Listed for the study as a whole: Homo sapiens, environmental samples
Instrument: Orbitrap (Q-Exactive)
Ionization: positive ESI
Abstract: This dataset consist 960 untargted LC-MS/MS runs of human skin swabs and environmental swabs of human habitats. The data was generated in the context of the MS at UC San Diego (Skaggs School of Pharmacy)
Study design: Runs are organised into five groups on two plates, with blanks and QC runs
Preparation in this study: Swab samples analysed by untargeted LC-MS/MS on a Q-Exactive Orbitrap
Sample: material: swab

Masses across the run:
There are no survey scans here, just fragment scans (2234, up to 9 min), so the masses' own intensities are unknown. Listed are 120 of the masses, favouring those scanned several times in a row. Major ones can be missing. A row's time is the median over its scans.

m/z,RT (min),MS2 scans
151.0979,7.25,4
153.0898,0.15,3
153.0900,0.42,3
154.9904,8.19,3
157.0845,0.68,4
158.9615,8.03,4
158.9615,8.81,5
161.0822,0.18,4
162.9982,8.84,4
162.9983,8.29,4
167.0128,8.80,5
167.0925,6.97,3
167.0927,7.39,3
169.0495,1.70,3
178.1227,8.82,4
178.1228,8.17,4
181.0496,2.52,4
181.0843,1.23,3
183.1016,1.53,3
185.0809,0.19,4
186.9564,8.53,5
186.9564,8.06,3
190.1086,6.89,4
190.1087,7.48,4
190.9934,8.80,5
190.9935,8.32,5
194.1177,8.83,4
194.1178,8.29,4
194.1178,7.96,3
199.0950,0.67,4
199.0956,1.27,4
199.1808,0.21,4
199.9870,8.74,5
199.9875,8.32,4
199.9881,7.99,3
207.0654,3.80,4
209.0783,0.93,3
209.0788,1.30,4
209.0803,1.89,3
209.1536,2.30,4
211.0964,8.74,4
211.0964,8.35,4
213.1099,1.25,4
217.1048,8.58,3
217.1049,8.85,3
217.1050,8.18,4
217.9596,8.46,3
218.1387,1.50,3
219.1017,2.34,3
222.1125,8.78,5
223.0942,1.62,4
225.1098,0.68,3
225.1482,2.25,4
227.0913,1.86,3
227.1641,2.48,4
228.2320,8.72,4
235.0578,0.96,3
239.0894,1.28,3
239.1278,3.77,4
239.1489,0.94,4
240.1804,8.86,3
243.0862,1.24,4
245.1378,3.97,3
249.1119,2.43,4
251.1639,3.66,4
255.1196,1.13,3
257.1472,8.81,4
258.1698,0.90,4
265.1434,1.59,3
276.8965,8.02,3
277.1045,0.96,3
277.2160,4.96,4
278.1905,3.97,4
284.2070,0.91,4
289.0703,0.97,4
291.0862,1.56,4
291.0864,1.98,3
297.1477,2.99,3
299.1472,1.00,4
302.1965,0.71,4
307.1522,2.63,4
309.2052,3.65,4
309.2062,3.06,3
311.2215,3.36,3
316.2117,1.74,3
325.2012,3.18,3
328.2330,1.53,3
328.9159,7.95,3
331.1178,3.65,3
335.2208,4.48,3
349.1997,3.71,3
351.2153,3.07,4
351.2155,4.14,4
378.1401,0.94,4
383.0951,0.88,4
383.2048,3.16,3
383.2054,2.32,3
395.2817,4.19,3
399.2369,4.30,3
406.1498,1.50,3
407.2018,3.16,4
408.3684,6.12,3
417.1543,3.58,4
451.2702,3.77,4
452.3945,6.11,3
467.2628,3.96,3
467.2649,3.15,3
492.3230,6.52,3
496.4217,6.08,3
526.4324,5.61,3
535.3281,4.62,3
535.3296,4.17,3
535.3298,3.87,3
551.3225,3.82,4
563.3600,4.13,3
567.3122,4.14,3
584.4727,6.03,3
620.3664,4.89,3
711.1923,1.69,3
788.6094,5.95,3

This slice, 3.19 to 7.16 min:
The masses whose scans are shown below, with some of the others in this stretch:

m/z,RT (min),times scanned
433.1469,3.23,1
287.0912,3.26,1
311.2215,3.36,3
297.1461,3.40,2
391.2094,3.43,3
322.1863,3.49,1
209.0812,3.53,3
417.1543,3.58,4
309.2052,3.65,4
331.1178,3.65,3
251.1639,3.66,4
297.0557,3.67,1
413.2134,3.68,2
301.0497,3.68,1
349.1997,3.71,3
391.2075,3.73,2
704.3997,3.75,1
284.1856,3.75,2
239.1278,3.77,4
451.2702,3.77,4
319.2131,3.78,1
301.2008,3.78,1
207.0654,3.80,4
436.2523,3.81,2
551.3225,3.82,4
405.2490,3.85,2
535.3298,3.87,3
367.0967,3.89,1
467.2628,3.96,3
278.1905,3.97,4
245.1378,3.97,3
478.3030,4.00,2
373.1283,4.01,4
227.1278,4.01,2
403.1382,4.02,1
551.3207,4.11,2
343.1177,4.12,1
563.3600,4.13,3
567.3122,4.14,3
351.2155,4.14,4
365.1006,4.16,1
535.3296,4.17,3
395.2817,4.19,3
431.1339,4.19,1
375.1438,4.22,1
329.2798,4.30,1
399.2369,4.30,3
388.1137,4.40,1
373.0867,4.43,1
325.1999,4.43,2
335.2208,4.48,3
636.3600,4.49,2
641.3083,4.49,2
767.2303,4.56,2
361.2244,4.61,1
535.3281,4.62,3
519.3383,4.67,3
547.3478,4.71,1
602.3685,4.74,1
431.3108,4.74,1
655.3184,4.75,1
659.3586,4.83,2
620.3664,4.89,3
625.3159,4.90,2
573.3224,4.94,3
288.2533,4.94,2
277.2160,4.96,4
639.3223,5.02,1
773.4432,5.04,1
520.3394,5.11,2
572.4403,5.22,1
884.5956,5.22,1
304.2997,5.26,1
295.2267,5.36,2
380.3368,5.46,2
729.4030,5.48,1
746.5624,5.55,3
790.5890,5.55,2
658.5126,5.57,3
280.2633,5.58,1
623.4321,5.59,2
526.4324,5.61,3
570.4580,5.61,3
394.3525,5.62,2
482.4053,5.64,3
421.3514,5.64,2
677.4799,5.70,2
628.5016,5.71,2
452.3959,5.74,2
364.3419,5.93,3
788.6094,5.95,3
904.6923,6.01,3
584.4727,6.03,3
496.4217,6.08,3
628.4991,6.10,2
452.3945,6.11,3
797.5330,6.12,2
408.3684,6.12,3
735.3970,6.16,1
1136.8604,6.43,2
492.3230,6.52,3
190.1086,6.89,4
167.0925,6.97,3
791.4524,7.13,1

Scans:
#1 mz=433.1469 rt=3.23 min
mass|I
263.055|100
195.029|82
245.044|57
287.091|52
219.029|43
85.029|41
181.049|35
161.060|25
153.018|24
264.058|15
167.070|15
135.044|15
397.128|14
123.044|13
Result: Ion C22H25O9+, likely [M+H]+ of C22H24O9; structure open.
Annotated peaks: m/z 85.029 C4H5O2+; m/z 123.044 C7H7O2+; m/z 135.044 C8H7O2+; m/z 153.018 C7H5O4+; m/z 161.060 C10H9O2+; m/z 167.070 C9H11O3+; m/z 181.049 C9H9O4+; m/z 195.029 C9H7O5+; m/z 219.029 C11H7O5+; m/z 245.044 C13H9O5+; m/z 263.055 C13H11O6+; m/z 287.091 C16H15O5+; m/z 397.128 C22H21O7+ loss of 2 H2O

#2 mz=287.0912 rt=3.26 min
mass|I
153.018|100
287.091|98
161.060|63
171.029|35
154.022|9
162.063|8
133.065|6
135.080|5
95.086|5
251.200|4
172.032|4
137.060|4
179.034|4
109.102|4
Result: Formula C16H14O5, ion [M+H]+. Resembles isosakuranetin (COc1ccc(C2CC(=O)c3c(O)cc(O)cc3O2)cc1) but not peak for peak; possibly an isomer. Compound class: Phenylpropanoids and polyketides > Flavonoids.
Annotated peaks: m/z 133.065 C9H9O+; m/z 137.060 C8H9O2+; m/z 153.018 C7H5O4+; m/z 161.060 C10H9O2+; m/z 171.029 C7H7O5+; m/z 179.034 C9H7O4+; m/z 287.091 C16H15O5+ precursor

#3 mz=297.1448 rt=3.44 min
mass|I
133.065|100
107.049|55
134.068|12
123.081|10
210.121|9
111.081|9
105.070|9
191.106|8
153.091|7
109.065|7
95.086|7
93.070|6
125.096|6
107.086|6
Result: Ion C14H21N2O5+; neutral C14H20N2O5, RDBE 6; structure open.
Annotated peaks: m/z 93.070 C7H9+; m/z 95.086 C7H11+; m/z 105.070 C8H9+; m/z 107.049 C7H7O+; m/z 107.086 C8H11+; m/z 109.065 C7H9O+; m/z 111.081 C7H11O+; m/z 133.065 C9H9O+; m/z 153.091 C9H13O2+; m/z 191.106 C12H15O2+

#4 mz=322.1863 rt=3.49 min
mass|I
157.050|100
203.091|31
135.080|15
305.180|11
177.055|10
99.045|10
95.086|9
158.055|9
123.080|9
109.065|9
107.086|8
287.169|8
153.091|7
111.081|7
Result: Tentative composition C14H28NO7+. The call may need more than this one scan.
Annotated peaks: m/z 95.086 C7H11+; m/z 99.045 C5H7O2+; m/z 107.086 C8H11+; m/z 109.065 C7H9O+; m/z 111.081 C7H11O+; m/z 153.091 C9H13O2+; m/z 157.050 C7H9O4+; m/z 177.055 C10H9O3+; m/z 203.091 C9H15O5+

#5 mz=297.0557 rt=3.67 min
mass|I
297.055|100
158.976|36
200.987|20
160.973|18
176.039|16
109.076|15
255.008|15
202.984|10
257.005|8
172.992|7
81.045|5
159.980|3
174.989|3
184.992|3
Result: Best structure, with high confidence: imazalil, C=CCOC(Cn1ccnc1)c1ccc(Cl)cc1Cl (C14H14Cl2N2O, [M+H]+). Class: Benzene and substituted derivatives.
Annotated peaks: m/z 81.045 C4H5N2+; m/z 109.076 C6H9N2+; m/z 158.976 C7H5Cl2+; m/z 172.992 C8H7Cl2+; m/z 176.039 C11H9Cl+•; m/z 184.992 C9H7Cl2+; m/z 200.987 C9H7Cl2O+ loss of C5H8N2; m/z 255.008 C11H9Cl2N2O+ loss of C3H6; m/z 297.055 C14H15Cl2N2O+ precursor
Chance of each structure for C14H14Cl2N2O [M+H]+: 100% imazalil, C=CCOC(Cn1ccnc1)c1ccc(Cl)cc1Cl; 0% not listed

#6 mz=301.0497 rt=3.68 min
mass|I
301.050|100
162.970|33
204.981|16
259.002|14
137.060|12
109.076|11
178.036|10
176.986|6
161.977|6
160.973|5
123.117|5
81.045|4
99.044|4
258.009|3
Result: Mass differences fit C3H6 to 259.002. Fragments with one fitting formula: 109.076 C6H9N2+, 99.044 C5H7O2+, 81.045 C4H5N2+. Formula: undetermined. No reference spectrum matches.

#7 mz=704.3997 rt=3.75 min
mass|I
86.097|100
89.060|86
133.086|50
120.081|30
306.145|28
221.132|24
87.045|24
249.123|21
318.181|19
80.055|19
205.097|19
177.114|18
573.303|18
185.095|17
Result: Fragments with one fitting formula: 133.086 C6H13O3+, 120.081 C8H10N+, 89.060 C4H9O2+, 87.045 C4H7O2+, 86.097 C5H12N+. Often a marker: 133.086 (polyethylene glycol unit), 120.081 (phenylalanine immonium), 89.060 (polyethylene glycol unit); isomers are possible. Formula: undetermined. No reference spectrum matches.

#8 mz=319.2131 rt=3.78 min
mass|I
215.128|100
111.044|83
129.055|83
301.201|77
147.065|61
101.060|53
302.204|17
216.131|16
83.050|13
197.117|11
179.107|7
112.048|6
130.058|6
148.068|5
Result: Ion C16H31O6+, likely [M+H]+ of C16H30O6; structure open. Class: Fatty Acyls.
Annotated peaks: m/z 83.050 C5H7O+; m/z 101.060 C5H9O2+; m/z 111.044 C6H7O2+; m/z 129.055 C6H9O3+; m/z 147.065 C6H11O4+; m/z 215.128 C11H19O4+; m/z 301.201 C16H29O5+ loss of H2O
Chance of each structure for C16H30O6 [M+H]+: 21% bis(3-hydroxy-2,2-dimethylpropyl) hexanedioate, CC(C)(CO)COC(=O)CCCCC(=O)OCC(C)(C)CO; 5% bis(5-hydroxypentyl) hexanedioate, O=C(CCCCC(=O)OCCCCCO)OCCCCCO; 74% not listed

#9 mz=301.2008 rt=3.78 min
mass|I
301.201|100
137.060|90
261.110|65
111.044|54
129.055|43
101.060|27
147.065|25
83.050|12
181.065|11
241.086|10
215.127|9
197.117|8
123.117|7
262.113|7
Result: Ion formula C16H29O5+; adduct and structure open.
Annotated peaks: m/z 83.050 C5H7O+; m/z 101.060 C5H9O2+; m/z 111.044 C6H7O2+; m/z 123.117 C9H15+; m/z 129.055 C6H9O3+; m/z 137.060 C8H9O2+; m/z 147.065 C6H11O4+; m/z 197.117 C11H17O3+; m/z 215.127 C11H19O4+ loss of C5H10O; m/z 301.201 C16H29O5+ precursor

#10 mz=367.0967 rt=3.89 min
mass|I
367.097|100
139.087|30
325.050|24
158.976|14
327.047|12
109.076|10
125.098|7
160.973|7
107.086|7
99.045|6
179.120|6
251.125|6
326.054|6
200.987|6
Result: Mass differences fit C3H6 to 325.050. Fragments with one fitting formula: 139.087 C7H11N2O+, 109.076 C6H9N2+, 107.086 C8H11+, 99.045 C5H7O2+. Tentative formulas, best first: C18H21Cl2N2O2+ 0.09. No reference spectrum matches.

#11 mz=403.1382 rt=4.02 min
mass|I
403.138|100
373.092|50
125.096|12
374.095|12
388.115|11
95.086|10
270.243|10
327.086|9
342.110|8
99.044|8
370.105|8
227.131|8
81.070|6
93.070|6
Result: Tentative composition C21H23O8+. Class: Flavonoids.
Annotated peaks: m/z 81.070 C6H9+; m/z 93.070 C7H9+; m/z 95.086 C7H11+; m/z 99.044 C5H7O2+; m/z 327.086 C18H15O6+ loss of C3H8O2; m/z 342.110 C19H18O6+•; m/z 370.105 C20H18O7+•; m/z 373.092 C19H17O8+ loss of C2H6; m/z 388.115 C20H20O8+•; m/z 403.138 C21H23O8+ precursor

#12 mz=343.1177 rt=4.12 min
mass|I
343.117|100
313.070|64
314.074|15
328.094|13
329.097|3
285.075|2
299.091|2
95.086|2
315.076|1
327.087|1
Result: [M+H]+ of C19H18O6. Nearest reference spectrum 6-Demethoxytangeretin, c1(=O)cc(-c2ccc(OC)cc2)oc2c(OC)c(OC)cc(OC)c12; the fit is partial, so an isomer is as likely. (Phenylpropanoids and polyketides / Flavonoids).
Annotated peaks: m/z 285.075 C16H13O5+ loss of C3H6O; m/z 299.091 C17H15O5+ loss of C2H4O; m/z 313.070 C17H13O6+ loss of C2H6; m/z 327.087 C18H15O6+ loss of CH4; m/z 328.094 C18H16O6+•; m/z 343.117 C19H19O6+ precursor

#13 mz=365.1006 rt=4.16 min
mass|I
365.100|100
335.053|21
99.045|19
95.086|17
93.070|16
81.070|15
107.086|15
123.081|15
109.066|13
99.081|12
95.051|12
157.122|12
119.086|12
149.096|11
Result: Comes out with scan 12, and together they fit one molecule, C19H18O6, as [M+H]+ there and [M+Na]+ here. The ion is then C19H18NaO6+.
Annotated peaks: m/z 81.070 C6H9+; m/z 93.070 C7H9+; m/z 95.086 C7H11+; m/z 99.045 C5H7O2+; m/z 99.081 C6H11O+; m/z 107.086 C8H11+; m/z 119.086 C9H11+; m/z 149.096 C10H13O+; m/z 335.053 C17H12NaO6+ loss of C2H6; m/z 365.100 C19H18NaO6+ precursor

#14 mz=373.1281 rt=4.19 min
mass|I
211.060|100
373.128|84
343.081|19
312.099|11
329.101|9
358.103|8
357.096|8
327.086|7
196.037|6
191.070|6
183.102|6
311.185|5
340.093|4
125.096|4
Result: Ion C20H21O7+, likely [M+H]+ of C20H20O7; structure open.
Annotated peaks: m/z 183.102 C10H15O3+; m/z 191.070 C11H11O3+; m/z 211.060 C10H11O5+; m/z 312.099 C18H16O5+•; m/z 327.086 C18H15O6+ loss of C2H6O; m/z 329.101 C18H17O6+ loss of C2H4O; m/z 343.081 C18H15O7+ loss of C2H6; m/z 357.096 C19H17O7+ loss of CH4; m/z 373.128 C20H21O7+ precursor

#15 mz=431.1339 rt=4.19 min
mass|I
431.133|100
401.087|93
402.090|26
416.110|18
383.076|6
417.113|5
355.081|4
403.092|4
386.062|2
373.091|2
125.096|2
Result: Ion C22H23O9+, likely [M+H]+ of C22H22O9; structure open.
Annotated peaks: m/z 355.081 C19H15O7+ loss of C3H8O2; m/z 383.076 C20H15O8+; m/z 401.087 C20H17O9+ loss of C2H6; m/z 416.110 C21H20O9+•; m/z 431.133 C22H23O9+ precursor
Chance of each structure for C22H22O9 [M+H]+: 25% COc1ccc2c(c1OC)COc1c-2oc2c(OC)c(OC)c(OC)c(OC)c2c1=O; 7% COc1cc2c(cc1OC)-c1oc3c(OC)c(OC)c(OC)c(OC)c3c(=O)c1OC2; 68% not listed

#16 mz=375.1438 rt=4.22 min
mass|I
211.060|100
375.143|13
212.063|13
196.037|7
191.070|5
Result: Ion C20H23O7+, likely [M+H]+ of C20H22O7; structure open.
Annotated peaks: m/z 191.070 C11H11O3+; m/z 211.060 C10H11O5+; m/z 375.143 C20H23O7+ precursor

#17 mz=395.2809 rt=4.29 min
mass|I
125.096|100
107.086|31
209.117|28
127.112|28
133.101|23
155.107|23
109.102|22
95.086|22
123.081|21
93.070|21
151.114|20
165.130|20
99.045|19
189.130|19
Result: Ion formula C23H39O5+; adduct and structure open.
Annotated peaks: m/z 93.070 C7H9+; m/z 95.086 C7H11+; m/z 99.045 C5H7O2+; m/z 107.086 C8H11+; m/z 109.102 C8H13+; m/z 127.112 C8H15O+; m/z 133.101 C10H13+; m/z 155.107 C9H15O2+; m/z 209.117 C12H17O3+

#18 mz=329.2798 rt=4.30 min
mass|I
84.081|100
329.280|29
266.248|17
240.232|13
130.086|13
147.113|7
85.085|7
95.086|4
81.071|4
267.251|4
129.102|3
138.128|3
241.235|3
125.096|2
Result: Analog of FA 14:1 amide of lysine; mass difference -26.0157, -C2H2. Ion C18H37N2O3+, neutral C18H36N2O3. Probably C2H2 fewer; the site is not known. Treat the relationship as a lead only.
Annotated peaks: m/z 81.071 C6H9+; m/z 84.081 C5H10N+; m/z 95.086 C7H11+; m/z 129.102 C6H13N2O+; m/z 130.086 C6H12NO2+; m/z 147.113 C6H15N2O2+; m/z 266.248 C17H32NO+ loss of CH5NO2; m/z 329.280 C18H37N2O3+ precursor

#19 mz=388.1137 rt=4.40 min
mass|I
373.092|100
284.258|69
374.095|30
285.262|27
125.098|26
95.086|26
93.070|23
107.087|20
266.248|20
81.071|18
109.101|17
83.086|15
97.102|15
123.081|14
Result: Fragments with one fitting formula: 109.101 C8H13+, 97.102 C7H13+, 95.086 C7H11+, 93.070 C7H9+, 83.086 C6H11+. Formula: undetermined. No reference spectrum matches.

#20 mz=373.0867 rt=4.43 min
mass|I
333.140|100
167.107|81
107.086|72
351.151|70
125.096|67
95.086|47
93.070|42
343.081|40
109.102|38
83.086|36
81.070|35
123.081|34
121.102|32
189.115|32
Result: Fragments with one fitting formula: 121.102 C9H13+, 109.102 C8H13+, 107.086 C8H11+, 95.086 C7H11+, 93.070 C7H9+, 83.086 C6H11+, 81.070 C6H9+. Formula: undetermined. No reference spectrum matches.

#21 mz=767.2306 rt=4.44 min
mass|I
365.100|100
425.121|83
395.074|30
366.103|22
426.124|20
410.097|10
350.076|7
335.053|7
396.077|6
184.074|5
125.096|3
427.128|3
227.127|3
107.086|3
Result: Ion formula C40H40NaO14+; adduct and structure open.
Annotated peaks: m/z 335.053 C17H12NaO6+; m/z 365.100 C19H18NaO6+; m/z 395.074 C19H16NaO8+; m/z 410.097 C20H19NaO8+•; m/z 425.121 C21H22NaO8+
Chance of each structure for C20H20O7 [2M+Na]+: 17% Tangeritin, COc1ccc(-c2cc(=O)c3c(OC)c(OC)c(OC)c(OC)c3o2)cc1; 83% not listed

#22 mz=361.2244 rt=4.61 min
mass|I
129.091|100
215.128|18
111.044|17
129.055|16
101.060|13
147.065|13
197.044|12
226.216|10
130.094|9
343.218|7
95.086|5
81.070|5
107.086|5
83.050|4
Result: Fragments with one fitting formula: 147.065 C6H11O4+, 129.091 C7H13O2+, 129.055 C6H9O3+, 111.044 C6H7O2+, 101.060 C5H9O2+, 95.086 C7H11+. Formula: undetermined. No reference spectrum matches.

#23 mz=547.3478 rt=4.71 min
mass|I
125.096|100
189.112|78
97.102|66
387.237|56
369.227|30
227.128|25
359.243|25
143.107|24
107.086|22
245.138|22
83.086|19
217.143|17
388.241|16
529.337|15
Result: Ion C28H51O10+, likely [M+H]+ of C28H50O10; structure open.
Annotated peaks: m/z 83.086 C6H11+; m/z 97.102 C7H13+; m/z 107.086 C8H11+; m/z 143.107 C8H15O2+; m/z 189.112 C9H17O4+; m/z 217.143 C11H21O4+; m/z 227.128 C12H19O4+; m/z 245.138 C12H21O5+; m/z 359.243 C19H35O6+; m/z 369.227 C20H33O6+; m/z 387.237 C20H35O7+; m/z 529.337 C28H49O9+ loss of H2O

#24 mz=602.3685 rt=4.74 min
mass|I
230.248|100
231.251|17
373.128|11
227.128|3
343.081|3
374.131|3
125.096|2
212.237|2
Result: Tentative formulas, best first: C34H52NO8+ 0.70. If C34H52NO8+: peaks explained: 373.128 C20H21O7+, 230.248 C14H32NO+. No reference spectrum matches.

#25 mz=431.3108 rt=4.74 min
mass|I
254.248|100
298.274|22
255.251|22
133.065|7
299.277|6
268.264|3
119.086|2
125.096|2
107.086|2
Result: Ion C22H43N2O6+, likely [M+H]+ of C22H42N2O6; structure open. This scan alone may not settle the call.
Annotated peaks: m/z 133.065 C9H9O+; m/z 254.248 C16H32NO+; m/z 298.274 C18H36NO2+
Chance of each structure for C22H42N2O6 [M+H]+: 37% CCCCCCCCCCCCCC(=O)N(CCO)CCN(CC(=O)O)CC(=O)O; 63% not listed

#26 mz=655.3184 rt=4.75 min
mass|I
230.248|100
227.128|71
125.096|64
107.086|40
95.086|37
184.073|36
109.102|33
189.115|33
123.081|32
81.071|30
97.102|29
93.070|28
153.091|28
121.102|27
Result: Fragments with one fitting formula: 121.102 C9H13+, 109.102 C8H13+, 107.086 C8H11+, 97.102 C7H13+, 95.086 C7H11+, 93.070 C7H9+. Formula: undetermined. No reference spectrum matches.

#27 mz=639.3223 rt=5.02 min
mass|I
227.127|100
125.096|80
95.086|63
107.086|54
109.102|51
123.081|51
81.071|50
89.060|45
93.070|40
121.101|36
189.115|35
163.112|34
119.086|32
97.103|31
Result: Fragments with one fitting formula: 163.112 C11H15O+, 121.101 C9H13+, 119.086 C9H11+, 109.102 C8H13+, 107.086 C8H11+, 95.086 C7H11+, 93.070 C7H9+, 89.060 C4H9O2+. Often a marker: 89.060 (polyethylene glycol unit); isomers are possible. Formula: undetermined. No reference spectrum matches.

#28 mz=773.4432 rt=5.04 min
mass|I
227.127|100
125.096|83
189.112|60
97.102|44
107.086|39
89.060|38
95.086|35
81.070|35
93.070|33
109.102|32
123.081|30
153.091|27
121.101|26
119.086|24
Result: Fragments with one fitting formula: 121.101 C9H13+, 119.086 C9H11+, 109.102 C8H13+, 107.086 C8H11+, 97.102 C7H13+, 95.086 C7H11+, 93.070 C7H9+, 89.060 C4H9O2+, 81.070 C6H9+. Often a marker: 89.060 (polyethylene glycol unit); isomers are possible. Formula: undetermined. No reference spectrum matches.

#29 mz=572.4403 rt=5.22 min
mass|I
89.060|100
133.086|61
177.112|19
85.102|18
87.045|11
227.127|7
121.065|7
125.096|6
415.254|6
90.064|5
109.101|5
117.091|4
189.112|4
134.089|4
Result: Fragments with one fitting formula: 133.086 C6H13O3+, 121.065 C8H9O+, 89.060 C4H9O2+, 87.045 C4H7O2+, 85.102 C6H13+. Often a marker: 133.086 (polyethylene glycol unit), 89.060 (polyethylene glycol unit); isomers are possible. Formula: undetermined. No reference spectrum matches.

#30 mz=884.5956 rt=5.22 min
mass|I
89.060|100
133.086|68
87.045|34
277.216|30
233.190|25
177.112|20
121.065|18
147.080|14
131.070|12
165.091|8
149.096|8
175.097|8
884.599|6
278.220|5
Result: [M+NH4]+ of C44H82O16; best candidate, uncertain: CC(C)(C)CC(C)(C)c1ccc(OCCOCCOCCOCCOCCOCCOCCOCCOCCOCCOCCOCCOCCOCCOCCO)cc1.
Annotated peaks: m/z 87.045 C4H7O2+; m/z 89.060 C4H9O2+; m/z 121.065 C8H9O+; m/z 131.070 C6H11O3+; m/z 133.086 C6H13O3+; m/z 147.080 C10H11O+; m/z 149.096 C10H13O+; m/z 165.091 C10H13O2+; m/z 175.097 C8H15O4+; m/z 177.112 C8H17O4+; m/z 233.190 C16H25O+; m/z 277.216 C18H29O2+; m/z 884.599 C44H86NO16+ precursor
Chance of each structure for C44H82O16 [M+NH4]+: 55% CC(C)(C)CC(C)(C)c1ccc(OCCOCCOCCOCCOCCOCCOCCOCCOCCOCCOCCOCCOCCOCCOCCO)cc1; 45% not listed

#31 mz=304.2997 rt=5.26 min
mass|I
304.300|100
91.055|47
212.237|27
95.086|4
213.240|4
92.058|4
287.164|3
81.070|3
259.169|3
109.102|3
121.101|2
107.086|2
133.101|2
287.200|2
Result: [M]+ of C21H38N: Benzododecinium, CCCCCCCCCCCC[N+](C)(C)Cc1ccccc1, or an isomer much like it. Class: Benzene and substituted derivatives.
Annotated peaks: m/z 81.070 C6H9+; m/z 91.055 C7H7+; m/z 95.086 C7H11+; m/z 107.086 C8H11+; m/z 109.102 C8H13+; m/z 121.101 C9H13+; m/z 133.101 C10H13+; m/z 212.237 C14H30N+ loss of C7H8; m/z 304.300 C21H38N+ precursor

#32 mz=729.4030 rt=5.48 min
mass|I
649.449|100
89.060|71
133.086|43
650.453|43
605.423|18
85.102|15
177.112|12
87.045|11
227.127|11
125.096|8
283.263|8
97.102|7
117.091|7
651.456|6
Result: Tentatively CCCCCCCCCCCCOCCOCCOCCOCCOCCOCCOCCOCCOCCOCCOS(=O)(=O)O or a related isomer (C32H66O14S, [M+Na]+).
Annotated peaks: m/z 85.102 C6H13+; m/z 87.045 C4H7O2+; m/z 89.060 C4H9O2+; m/z 97.102 C7H13+; m/z 117.091 C6H13O2+; m/z 133.086 C6H13O3+; m/z 177.112 C8H17O4+; m/z 227.127 C12H19O4+; m/z 283.263 C18H35O2+; m/z 605.423 C30H62NaO10+; m/z 649.449 C32H66NaO11+ loss of SO3

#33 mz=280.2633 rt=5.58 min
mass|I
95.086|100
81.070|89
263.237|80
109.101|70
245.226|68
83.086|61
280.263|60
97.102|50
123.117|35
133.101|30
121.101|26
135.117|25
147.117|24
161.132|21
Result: Ion formula C18H34NO+; adduct and structure open. Class: Fatty Acyls.
Annotated peaks: m/z 81.070 C6H9+; m/z 83.086 C6H11+; m/z 95.086 C7H11+; m/z 97.102 C7H13+; m/z 109.101 C8H13+; m/z 121.101 C9H13+; m/z 123.117 C9H15+; m/z 133.101 C10H13+; m/z 135.117 C10H15+; m/z 147.117 C11H15+; m/z 245.226 C18H29+ loss of H2O + NH3; m/z 263.237 C18H31O+ loss of NH3; m/z 280.263 C18H34NO+ precursor

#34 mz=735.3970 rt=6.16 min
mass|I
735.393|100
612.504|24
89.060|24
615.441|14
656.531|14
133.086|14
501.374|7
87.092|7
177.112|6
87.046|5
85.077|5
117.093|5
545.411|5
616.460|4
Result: Fragments with one fitting formula: 133.086 C6H13O3+, 89.060 C4H9O2+, 87.092 C4H11N2+. Often a marker: 133.086 (polyethylene glycol unit), 89.060 (polyethylene glycol unit); isomers are possible. Formula: undetermined. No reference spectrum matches.

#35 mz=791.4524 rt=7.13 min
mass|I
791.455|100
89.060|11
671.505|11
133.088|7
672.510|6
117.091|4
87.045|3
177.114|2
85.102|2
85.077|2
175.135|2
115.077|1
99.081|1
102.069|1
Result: Fragments with one fitting formula: 117.091 C6H13O2+, 89.060 C4H9O2+. Often a marker: 89.060 (polyethylene glycol unit); isomers are possible. Formula: undetermined. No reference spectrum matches.

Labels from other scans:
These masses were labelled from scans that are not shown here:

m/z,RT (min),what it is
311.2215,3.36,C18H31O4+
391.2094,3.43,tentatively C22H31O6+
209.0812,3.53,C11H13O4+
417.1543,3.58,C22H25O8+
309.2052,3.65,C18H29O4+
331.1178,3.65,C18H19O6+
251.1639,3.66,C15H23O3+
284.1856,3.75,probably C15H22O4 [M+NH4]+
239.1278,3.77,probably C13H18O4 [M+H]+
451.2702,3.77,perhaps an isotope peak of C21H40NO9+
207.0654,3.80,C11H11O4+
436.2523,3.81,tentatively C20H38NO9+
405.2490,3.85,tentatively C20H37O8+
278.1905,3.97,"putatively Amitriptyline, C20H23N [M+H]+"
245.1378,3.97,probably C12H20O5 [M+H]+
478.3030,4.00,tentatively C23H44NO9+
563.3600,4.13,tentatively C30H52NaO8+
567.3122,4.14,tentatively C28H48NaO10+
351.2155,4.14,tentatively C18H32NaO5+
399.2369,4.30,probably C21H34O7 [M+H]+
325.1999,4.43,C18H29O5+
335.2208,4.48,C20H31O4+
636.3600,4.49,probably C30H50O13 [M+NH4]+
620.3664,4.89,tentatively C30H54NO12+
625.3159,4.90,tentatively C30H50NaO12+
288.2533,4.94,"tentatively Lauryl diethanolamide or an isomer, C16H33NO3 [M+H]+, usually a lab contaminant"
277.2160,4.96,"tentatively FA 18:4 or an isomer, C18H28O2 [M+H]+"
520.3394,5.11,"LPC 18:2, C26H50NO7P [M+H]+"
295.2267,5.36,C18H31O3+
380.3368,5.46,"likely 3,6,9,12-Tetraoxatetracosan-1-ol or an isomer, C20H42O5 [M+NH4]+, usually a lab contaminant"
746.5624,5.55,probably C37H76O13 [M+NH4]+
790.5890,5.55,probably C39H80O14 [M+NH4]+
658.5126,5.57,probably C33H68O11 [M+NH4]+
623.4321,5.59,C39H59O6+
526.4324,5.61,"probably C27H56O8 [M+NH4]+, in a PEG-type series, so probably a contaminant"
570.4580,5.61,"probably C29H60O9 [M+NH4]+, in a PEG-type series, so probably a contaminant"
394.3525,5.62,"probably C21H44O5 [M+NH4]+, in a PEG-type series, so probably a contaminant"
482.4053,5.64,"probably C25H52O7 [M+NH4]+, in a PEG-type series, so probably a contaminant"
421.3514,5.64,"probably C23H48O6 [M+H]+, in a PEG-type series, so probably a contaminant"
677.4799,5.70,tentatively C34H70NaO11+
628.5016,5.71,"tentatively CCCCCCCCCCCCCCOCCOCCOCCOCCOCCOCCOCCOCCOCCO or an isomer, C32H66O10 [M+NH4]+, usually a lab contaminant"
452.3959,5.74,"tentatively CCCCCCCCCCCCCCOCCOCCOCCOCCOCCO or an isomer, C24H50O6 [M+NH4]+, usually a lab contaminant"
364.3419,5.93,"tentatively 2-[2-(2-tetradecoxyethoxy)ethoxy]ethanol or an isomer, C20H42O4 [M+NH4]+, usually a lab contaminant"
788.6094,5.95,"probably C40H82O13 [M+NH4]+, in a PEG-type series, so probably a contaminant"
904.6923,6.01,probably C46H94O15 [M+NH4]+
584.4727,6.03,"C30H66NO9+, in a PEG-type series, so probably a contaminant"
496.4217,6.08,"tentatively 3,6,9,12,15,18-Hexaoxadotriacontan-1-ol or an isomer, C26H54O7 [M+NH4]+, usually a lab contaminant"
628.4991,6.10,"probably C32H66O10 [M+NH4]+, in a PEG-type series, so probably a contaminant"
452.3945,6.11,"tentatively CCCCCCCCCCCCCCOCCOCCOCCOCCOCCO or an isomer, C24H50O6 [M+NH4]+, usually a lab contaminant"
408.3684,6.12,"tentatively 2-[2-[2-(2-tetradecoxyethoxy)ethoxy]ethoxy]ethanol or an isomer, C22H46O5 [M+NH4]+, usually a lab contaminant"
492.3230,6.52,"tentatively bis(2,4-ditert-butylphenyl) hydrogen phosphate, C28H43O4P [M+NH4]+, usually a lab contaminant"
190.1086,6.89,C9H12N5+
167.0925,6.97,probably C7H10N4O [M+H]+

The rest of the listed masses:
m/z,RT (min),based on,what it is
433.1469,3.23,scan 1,probably C22H24O9 [M+H]+
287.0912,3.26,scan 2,"tentatively isosakuranetin or an isomer, C16H14O5 [M+H]+"
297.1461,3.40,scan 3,C14H21N2O5+
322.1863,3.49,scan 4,tentatively C14H28NO7+
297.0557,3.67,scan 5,"imazalil, C14H14Cl2N2O [M+H]+"
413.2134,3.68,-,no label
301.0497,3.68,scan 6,no label
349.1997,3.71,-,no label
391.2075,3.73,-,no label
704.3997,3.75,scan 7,no label
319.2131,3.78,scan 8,probably C16H30O6 [M+H]+
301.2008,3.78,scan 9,C16H29O5+
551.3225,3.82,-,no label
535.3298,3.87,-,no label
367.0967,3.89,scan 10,no label
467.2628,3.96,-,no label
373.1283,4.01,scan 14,probably C20H20O7 [M+H]+
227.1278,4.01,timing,probably [M+H-H2O]+ of the molecule that gives 245.1378 (C12H20O5)
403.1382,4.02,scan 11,tentatively C21H23O8+
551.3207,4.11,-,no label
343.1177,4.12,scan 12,"tentatively 6-Demethoxytangeretin or an isomer, C19H18O6 [M+H]+"
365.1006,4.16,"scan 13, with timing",probably [M+Na]+ of the molecule that gives 343.1177 (tentatively 6-Demethoxytangeretin or an isomer)
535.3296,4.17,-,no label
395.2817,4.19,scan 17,C23H39O5+
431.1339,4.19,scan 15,probably C22H22O9 [M+H]+
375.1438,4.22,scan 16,probably C20H22O7 [M+H]+
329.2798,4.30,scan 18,C18H37N2O3+
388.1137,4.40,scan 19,no label
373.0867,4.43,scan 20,no label
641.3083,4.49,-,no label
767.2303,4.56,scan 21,C40H40NaO14+
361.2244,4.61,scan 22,no label
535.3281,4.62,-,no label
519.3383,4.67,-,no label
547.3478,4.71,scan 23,probably C28H50O10 [M+H]+
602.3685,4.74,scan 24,no label
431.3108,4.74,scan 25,probably C22H42N2O6 [M+H]+
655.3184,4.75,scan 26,no label
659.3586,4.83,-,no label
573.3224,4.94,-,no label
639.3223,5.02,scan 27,no label
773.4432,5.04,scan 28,no label
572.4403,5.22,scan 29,no label
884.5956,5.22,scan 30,"tentatively CC(C)(C)CC(C)(C)c1ccc(OCCOCCOCCOCCOCCOCCOCCOCCOCCOCCOCCOCCOCCOCCOCCO)cc1, C44H82O16 [M+NH4]+, usually a lab contaminant"
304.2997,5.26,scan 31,"Benzododecinium or an isomer, C21H38N [M]+, usually a lab contaminant"
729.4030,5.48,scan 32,"tentatively CCCCCCCCCCCCOCCOCCOCCOCCOCCOCCOCCOCCOCCOCCOS(=O)(=O)O or an isomer, C32H66O14S [M+Na]+, usually a lab contaminant"
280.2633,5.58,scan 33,C18H34NO+
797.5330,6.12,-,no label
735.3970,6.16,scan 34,no label
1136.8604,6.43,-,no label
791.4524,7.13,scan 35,no label

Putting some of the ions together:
- At 3.97 min, 2 masses probably come from one molecule, C12H20O5: 245.1378 [M+H]+ and 227.1278 [M+H-H2O]+.
- At 4.12 min, 2 masses probably come from one molecule, tentatively 6-Demethoxytangeretin or an isomer (C19H18O6): 343.1177 [M+H]+ and 365.1006 [M+Na]+.